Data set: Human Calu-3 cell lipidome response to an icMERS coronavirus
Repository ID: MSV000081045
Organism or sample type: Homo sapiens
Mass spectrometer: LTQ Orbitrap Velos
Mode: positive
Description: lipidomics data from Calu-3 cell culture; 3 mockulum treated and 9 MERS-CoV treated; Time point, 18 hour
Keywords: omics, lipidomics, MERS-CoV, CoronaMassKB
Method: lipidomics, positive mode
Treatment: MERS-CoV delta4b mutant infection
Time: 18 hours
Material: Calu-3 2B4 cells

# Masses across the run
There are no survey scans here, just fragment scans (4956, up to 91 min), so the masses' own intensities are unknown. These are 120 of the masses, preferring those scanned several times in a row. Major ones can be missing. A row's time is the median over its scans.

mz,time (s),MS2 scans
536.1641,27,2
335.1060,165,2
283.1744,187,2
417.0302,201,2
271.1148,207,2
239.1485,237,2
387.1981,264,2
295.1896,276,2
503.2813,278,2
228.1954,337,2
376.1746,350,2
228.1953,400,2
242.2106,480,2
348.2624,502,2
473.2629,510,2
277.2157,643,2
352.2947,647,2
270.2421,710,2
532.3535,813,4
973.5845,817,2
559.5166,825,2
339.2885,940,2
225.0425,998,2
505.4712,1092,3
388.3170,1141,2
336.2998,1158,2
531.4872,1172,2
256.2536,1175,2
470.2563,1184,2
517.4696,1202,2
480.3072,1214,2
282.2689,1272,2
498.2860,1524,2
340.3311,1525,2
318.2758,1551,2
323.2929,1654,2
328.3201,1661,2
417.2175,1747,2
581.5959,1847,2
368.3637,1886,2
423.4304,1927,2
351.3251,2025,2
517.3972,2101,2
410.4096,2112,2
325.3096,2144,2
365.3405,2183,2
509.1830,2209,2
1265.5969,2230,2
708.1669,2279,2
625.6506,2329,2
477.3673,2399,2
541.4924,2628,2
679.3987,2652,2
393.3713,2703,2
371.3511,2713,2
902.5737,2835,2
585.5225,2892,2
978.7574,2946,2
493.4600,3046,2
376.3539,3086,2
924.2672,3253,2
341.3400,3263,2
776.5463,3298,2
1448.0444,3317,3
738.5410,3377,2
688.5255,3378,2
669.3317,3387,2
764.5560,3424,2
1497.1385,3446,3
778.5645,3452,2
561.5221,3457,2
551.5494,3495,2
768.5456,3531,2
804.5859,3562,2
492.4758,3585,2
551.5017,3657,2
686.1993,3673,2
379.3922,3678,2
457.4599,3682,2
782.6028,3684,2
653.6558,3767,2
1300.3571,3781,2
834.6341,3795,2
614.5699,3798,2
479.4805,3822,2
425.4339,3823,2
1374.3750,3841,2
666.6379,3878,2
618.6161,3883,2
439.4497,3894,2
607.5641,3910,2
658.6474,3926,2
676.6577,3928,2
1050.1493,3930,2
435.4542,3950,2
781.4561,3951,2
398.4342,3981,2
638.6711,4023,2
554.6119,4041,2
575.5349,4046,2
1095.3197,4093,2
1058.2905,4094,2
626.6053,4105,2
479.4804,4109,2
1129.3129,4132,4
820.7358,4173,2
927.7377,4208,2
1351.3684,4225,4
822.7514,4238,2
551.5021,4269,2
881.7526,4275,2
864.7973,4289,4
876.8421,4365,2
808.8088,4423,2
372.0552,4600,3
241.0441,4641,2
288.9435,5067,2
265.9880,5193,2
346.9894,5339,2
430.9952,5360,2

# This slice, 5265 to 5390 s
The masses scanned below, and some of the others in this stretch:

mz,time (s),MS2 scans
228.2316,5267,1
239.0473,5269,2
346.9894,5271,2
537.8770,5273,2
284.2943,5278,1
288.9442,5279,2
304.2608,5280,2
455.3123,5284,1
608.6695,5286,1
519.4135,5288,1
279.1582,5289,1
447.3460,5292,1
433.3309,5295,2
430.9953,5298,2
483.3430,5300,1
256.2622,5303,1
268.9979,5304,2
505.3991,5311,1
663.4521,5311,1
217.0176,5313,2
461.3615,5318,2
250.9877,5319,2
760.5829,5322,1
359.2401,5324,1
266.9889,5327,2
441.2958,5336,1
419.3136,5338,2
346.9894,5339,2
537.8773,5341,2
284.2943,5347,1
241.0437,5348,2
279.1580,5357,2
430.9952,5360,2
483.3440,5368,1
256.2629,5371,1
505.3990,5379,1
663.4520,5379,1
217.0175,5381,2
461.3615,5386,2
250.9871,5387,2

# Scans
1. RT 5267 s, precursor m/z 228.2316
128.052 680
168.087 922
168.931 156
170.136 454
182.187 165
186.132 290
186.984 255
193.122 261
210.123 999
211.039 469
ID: Ion formula probably C14H30NO+. Some main peaks are unassigned, so the spectrum may be mixed.

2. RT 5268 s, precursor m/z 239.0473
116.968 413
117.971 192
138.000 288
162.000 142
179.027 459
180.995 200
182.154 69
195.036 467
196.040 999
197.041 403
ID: Reads as inorganic or metal-containing ion. A better scan would help confirm this. Confidence 0.78.

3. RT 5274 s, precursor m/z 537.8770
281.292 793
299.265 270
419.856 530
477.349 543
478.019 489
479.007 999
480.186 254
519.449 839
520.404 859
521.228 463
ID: Reads as inorganic or metal-containing ion. A better scan would help confirm this. Confidence 0.78.

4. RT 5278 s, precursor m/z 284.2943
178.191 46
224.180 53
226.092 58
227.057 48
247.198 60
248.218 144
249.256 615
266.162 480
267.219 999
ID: Ion formula probably C18H38NO+. Some main peaks are unassigned, so the spectrum may be mixed.

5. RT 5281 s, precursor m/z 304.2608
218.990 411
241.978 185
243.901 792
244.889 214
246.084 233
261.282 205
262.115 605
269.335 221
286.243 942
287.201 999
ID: Ion formula probably C18H35NNaO+. Another ion of the same compound would help confirm this. Some main peaks are unassigned, so the spectrum may be mixed.

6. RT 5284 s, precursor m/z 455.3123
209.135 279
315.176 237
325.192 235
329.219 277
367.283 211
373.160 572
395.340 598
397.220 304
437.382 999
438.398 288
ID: Ion formula probably C27H44NaO4+. Another ion of the same compound would help confirm this.

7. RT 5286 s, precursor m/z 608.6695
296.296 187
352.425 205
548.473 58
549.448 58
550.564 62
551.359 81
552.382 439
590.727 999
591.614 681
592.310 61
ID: Ion formula probably C41H86NO+. A better scan would help confirm this.

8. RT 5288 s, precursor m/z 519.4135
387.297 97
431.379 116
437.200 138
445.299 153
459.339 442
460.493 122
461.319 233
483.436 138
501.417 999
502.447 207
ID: Ion formula probably C31H55N2O4+. A better scan would help confirm this. Some main peaks are unassigned, so the spectrum may be mixed.

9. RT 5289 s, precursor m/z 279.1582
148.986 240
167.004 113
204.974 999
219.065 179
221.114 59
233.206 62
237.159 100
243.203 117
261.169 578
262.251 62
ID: Ion formula probably C16H23O4+. Some main peaks are unassigned, so the spectrum may be mixed.

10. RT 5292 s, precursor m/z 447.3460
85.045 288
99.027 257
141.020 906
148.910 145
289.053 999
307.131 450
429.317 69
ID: Ion formula probably C28H47O4+. A better scan would help confirm this. Some main peaks are unassigned, so the spectrum may be mixed.

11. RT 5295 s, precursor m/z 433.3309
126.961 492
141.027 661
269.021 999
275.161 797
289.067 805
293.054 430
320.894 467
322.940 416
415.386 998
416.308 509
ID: Ion formula probably C27H45O4+. A better scan would help confirm this. Some main peaks are unassigned, so the spectrum may be mixed.

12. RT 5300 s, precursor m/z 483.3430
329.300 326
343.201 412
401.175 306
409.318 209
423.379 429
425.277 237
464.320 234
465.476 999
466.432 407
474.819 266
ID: Composition C29H48NaO4+; not identified further. A better scan would help confirm this.

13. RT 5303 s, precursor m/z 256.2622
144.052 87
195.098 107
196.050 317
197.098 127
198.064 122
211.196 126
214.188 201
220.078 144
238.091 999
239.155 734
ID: Ion formula probably C16H34NO+. A better scan would help confirm this. Some main peaks are unassigned, so the spectrum may be mixed.

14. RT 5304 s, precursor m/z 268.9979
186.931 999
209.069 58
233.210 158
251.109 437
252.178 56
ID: Likely salt cluster ion: C6H9O6Na4+. A better scan would help confirm this. Confidence 0.95.

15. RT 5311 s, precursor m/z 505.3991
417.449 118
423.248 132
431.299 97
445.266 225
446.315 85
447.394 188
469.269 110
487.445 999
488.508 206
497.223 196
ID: Ion formula probably C30H53N2O4+. A better scan would help confirm this. Some main peaks are unassigned, so the spectrum may be mixed.

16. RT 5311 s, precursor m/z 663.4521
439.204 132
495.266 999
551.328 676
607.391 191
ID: Tentatively Tris(2,4-di-tert-butylphenyl)phosphate, CC(C)(C)c1ccc(OP(=O)(Oc2ccc(C(C)(C)C)cc2C(C)(C)C)Oc2ccc(C(C)(C)C)cc2C(C)(C)C)c(C(C)(C)C)c1 (C42H63O4P, [M+H]+). Confidence 0.54. Class: Organic phosphoric acids and derivatives.
Possible structures for C42H63O4P [M+H]+ (probability):
  Tris(2,4-di-tert-butylphenyl)phosphate, CC(C)(C)c1ccc(OP(=O)(Oc2ccc(C(C)(C)C)cc2C(C)(C)C)Oc2ccc(C(C)(C)C)cc2C(C)(C)C)c(C(C)(C)C)c1: 0.54
  tris(3,5-ditert-butylphenyl) phosphate, CC(C)(C)c1cc(OP(=O)(Oc2cc(C(C)(C)C)cc(C(C)(C)C)c2)Oc2cc(C(C)(C)C)cc(C(C)(C)C)c2)cc(C(C)(C)C)c1: 0.04
  something else: 0.42
Fragment ions:
  m/z 439.204 C26H32O4P+
  m/z 495.266 C30H40O4P+
  m/z 551.328 C34H48O4P+
  m/z 607.391 C38H56O4P+

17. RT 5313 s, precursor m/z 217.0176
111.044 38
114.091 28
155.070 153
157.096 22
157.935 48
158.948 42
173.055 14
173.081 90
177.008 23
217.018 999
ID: Fragments with one fitting formula: 111.044 C6H7O2+.

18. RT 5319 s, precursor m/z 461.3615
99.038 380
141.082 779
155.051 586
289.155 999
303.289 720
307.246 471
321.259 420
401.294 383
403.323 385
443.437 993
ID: Ion formula probably C29H49O4+. A better scan would help confirm this. Some main peaks are unassigned, so the spectrum may be mixed.

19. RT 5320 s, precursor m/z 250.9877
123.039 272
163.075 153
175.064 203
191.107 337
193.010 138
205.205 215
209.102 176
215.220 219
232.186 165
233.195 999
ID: Reads as inorganic or metal-containing ion. A better scan would help confirm this. Confidence 0.78.

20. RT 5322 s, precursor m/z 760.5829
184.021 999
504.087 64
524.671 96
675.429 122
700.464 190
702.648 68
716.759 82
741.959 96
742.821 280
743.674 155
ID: Composition C42H83NO8P+; not identified further.

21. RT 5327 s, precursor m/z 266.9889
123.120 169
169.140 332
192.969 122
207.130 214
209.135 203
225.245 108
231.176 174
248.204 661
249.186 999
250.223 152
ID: Reads as inorganic or metal-containing ion. A better scan would help confirm this. Confidence 0.78.

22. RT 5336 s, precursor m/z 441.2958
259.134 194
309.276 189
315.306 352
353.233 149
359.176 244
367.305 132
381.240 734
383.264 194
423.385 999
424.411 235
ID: Ion formula probably C26H42NaO4+.

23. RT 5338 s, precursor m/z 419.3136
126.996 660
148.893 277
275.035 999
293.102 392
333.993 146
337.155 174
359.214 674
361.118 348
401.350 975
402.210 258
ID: Ion formula probably C26H43O4+. A better scan would help confirm this. Some main peaks are unassigned, so the spectrum may be mixed.

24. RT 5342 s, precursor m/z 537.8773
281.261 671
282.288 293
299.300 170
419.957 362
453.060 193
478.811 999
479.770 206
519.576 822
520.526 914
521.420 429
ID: Reads as inorganic or metal-containing ion. A better scan would help confirm this. Confidence 0.78.

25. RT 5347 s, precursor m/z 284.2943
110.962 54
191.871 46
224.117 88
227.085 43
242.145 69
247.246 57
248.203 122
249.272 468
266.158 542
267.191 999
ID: Ion formula probably C18H38NO+. Some main peaks are unassigned, so the spectrum may be mixed.

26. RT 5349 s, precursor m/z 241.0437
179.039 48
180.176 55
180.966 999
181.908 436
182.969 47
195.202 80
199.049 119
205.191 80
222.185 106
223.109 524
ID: Reads as inorganic or metal-containing ion. A better scan would help confirm this. Confidence 0.78.

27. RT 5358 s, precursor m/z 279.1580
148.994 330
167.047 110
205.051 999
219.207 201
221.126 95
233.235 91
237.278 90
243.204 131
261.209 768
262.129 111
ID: Ion formula probably C16H23O4+. A better scan would help confirm this. Some main peaks are unassigned, so the spectrum may be mixed.

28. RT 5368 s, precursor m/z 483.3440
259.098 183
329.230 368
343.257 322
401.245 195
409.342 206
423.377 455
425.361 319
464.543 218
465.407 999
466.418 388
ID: Ion formula probably C29H48NaO4+. A better scan would help confirm this.

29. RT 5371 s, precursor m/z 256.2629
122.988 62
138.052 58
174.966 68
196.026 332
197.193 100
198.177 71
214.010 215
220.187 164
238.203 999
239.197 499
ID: Ion formula probably C16H34NO+. Some main peaks are unassigned, so the spectrum may be mixed.

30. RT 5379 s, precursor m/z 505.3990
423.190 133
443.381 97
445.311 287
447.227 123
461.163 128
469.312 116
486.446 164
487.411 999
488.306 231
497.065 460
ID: Ion formula probably C30H53N2O4+. A better scan would help confirm this. Some main peaks are unassigned, so the spectrum may be mixed.

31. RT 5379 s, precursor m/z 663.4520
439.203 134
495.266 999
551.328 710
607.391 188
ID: Tentatively Tris(2,4-di-tert-butylphenyl)phosphate, CC(C)(C)c1ccc(OP(=O)(Oc2ccc(C(C)(C)C)cc2C(C)(C)C)Oc2ccc(C(C)(C)C)cc2C(C)(C)C)c(C(C)(C)C)c1 (C42H63O4P, [M+H]+). Confidence 0.54. Class: Organic phosphoric acids and derivatives.
Possible structures for C42H63O4P [M+H]+ (probability):
  Tris(2,4-di-tert-butylphenyl)phosphate, CC(C)(C)c1ccc(OP(=O)(Oc2ccc(C(C)(C)C)cc2C(C)(C)C)Oc2ccc(C(C)(C)C)cc2C(C)(C)C)c(C(C)(C)C)c1: 0.54
  tris(3,5-ditert-butylphenyl) phosphate, CC(C)(C)c1cc(OP(=O)(Oc2cc(C(C)(C)C)cc(C(C)(C)C)c2)Oc2cc(C(C)(C)C)cc(C(C)(C)C)c2)cc(C(C)(C)C)c1: 0.04
  something else: 0.42
Fragment ions:
  m/z 439.203 C26H32O4P+
  m/z 495.266 C30H40O4P+
  m/z 551.328 C34H48O4P+
  m/z 607.391 C38H56O4P+

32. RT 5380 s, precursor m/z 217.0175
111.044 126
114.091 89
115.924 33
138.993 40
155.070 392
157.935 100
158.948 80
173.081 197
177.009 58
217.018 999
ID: Unknown.

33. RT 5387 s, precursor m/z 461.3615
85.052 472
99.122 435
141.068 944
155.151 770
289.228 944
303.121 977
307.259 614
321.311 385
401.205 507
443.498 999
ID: Ion formula probably C29H49O4+. A better scan would help confirm this. Some main peaks are unassigned, so the spectrum may be mixed.

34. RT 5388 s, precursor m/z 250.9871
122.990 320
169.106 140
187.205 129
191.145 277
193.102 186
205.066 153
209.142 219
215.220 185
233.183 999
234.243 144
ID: Reads as inorganic or metal-containing ion. A better scan would help confirm this. Confidence 0.78.

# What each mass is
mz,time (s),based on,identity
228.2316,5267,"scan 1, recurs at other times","tentatively C14H30NO+ (the spectrum may be mixed) (perhaps background, or a peak's tail)"
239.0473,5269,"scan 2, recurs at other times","probably an inorganic or metal-containing ion (perhaps background, or a peak's tail)"
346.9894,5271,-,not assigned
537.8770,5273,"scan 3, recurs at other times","probably an inorganic or metal-containing ion (perhaps background, or a peak's tail)"
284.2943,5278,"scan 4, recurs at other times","tentatively C18H38NO+ (the spectrum may be mixed) (perhaps background, or a peak's tail)"
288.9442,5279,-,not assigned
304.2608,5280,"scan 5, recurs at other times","tentatively C18H35NNaO+ (the spectrum may be mixed) (perhaps background, or a peak's tail)"
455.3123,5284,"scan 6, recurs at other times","tentatively C27H44NaO4+ (perhaps background, or a peak's tail)"
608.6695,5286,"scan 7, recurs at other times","tentatively C41H86NO+ (perhaps background, or a peak's tail)"
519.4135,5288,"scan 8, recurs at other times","tentatively C31H55N2O4+ (the spectrum may be mixed) (perhaps background, or a peak's tail)"
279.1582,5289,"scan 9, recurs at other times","tentatively C16H23O4+ (the spectrum may be mixed) (perhaps background, or a peak's tail)"
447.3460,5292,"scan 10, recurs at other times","tentatively C28H47O4+ (the spectrum may be mixed) (perhaps background, or a peak's tail)"
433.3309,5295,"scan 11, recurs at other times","tentatively C27H45O4+ (the spectrum may be mixed) (perhaps background, or a peak's tail)"
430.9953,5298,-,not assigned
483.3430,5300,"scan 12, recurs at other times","probably C29H48NaO4+ (perhaps background, or a peak's tail)"
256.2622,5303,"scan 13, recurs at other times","tentatively C16H34NO+ (the spectrum may be mixed) (perhaps background, or a peak's tail)"
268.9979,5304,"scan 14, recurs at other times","probably a salt cluster ion (perhaps background, or a peak's tail)"
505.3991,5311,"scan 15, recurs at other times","tentatively C30H53N2O4+ (the spectrum may be mixed) (perhaps background, or a peak's tail)"
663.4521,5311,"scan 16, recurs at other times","tentatively Tris(2,4-di-tert-butylphenyl)phosphate, C42H63O4P [M+H]+, usually a lab contaminant (perhaps background, or a peak's tail)"
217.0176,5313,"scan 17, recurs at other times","not assigned (perhaps background, or a peak's tail)"
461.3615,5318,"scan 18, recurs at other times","tentatively C29H49O4+ (the spectrum may be mixed) (perhaps background, or a peak's tail)"
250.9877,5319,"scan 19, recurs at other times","probably an inorganic or metal-containing ion (perhaps background, or a peak's tail)"
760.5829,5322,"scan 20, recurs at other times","probably C42H83NO8P+ (perhaps background, or a peak's tail)"
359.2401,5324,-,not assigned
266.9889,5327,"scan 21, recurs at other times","probably an inorganic or metal-containing ion (perhaps background, or a peak's tail)"
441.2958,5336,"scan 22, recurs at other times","tentatively C26H42NaO4+ (perhaps background, or a peak's tail)"
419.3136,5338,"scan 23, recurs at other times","tentatively C26H43O4+ (the spectrum may be mixed) (perhaps background, or a peak's tail)"
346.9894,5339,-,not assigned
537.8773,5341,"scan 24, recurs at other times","probably an inorganic or metal-containing ion (perhaps background, or a peak's tail)"
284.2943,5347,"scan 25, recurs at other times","tentatively C18H38NO+ (the spectrum may be mixed) (perhaps background, or a peak's tail)"
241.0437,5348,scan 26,probably an inorganic or metal-containing ion
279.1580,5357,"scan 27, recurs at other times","tentatively C16H23O4+ (the spectrum may be mixed) (perhaps background, or a peak's tail)"
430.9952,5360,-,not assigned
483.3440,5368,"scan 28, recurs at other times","tentatively C29H48NaO4+ (perhaps background, or a peak's tail)"
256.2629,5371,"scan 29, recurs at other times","tentatively C16H34NO+ (the spectrum may be mixed) (perhaps background, or a peak's tail)"
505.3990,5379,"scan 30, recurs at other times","tentatively C30H53N2O4+ (the spectrum may be mixed) (perhaps background, or a peak's tail)"
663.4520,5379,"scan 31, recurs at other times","tentatively Tris(2,4-di-tert-butylphenyl)phosphate, C42H63O4P [M+H]+, usually a lab contaminant (perhaps background, or a peak's tail)"
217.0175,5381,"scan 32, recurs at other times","not assigned (perhaps background, or a peak's tail)"
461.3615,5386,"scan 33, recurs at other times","tentatively C29H49O4+ (the spectrum may be mixed) (perhaps background, or a peak's tail)"
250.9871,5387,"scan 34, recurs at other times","probably an inorganic or metal-containing ion (perhaps background, or a peak's tail)"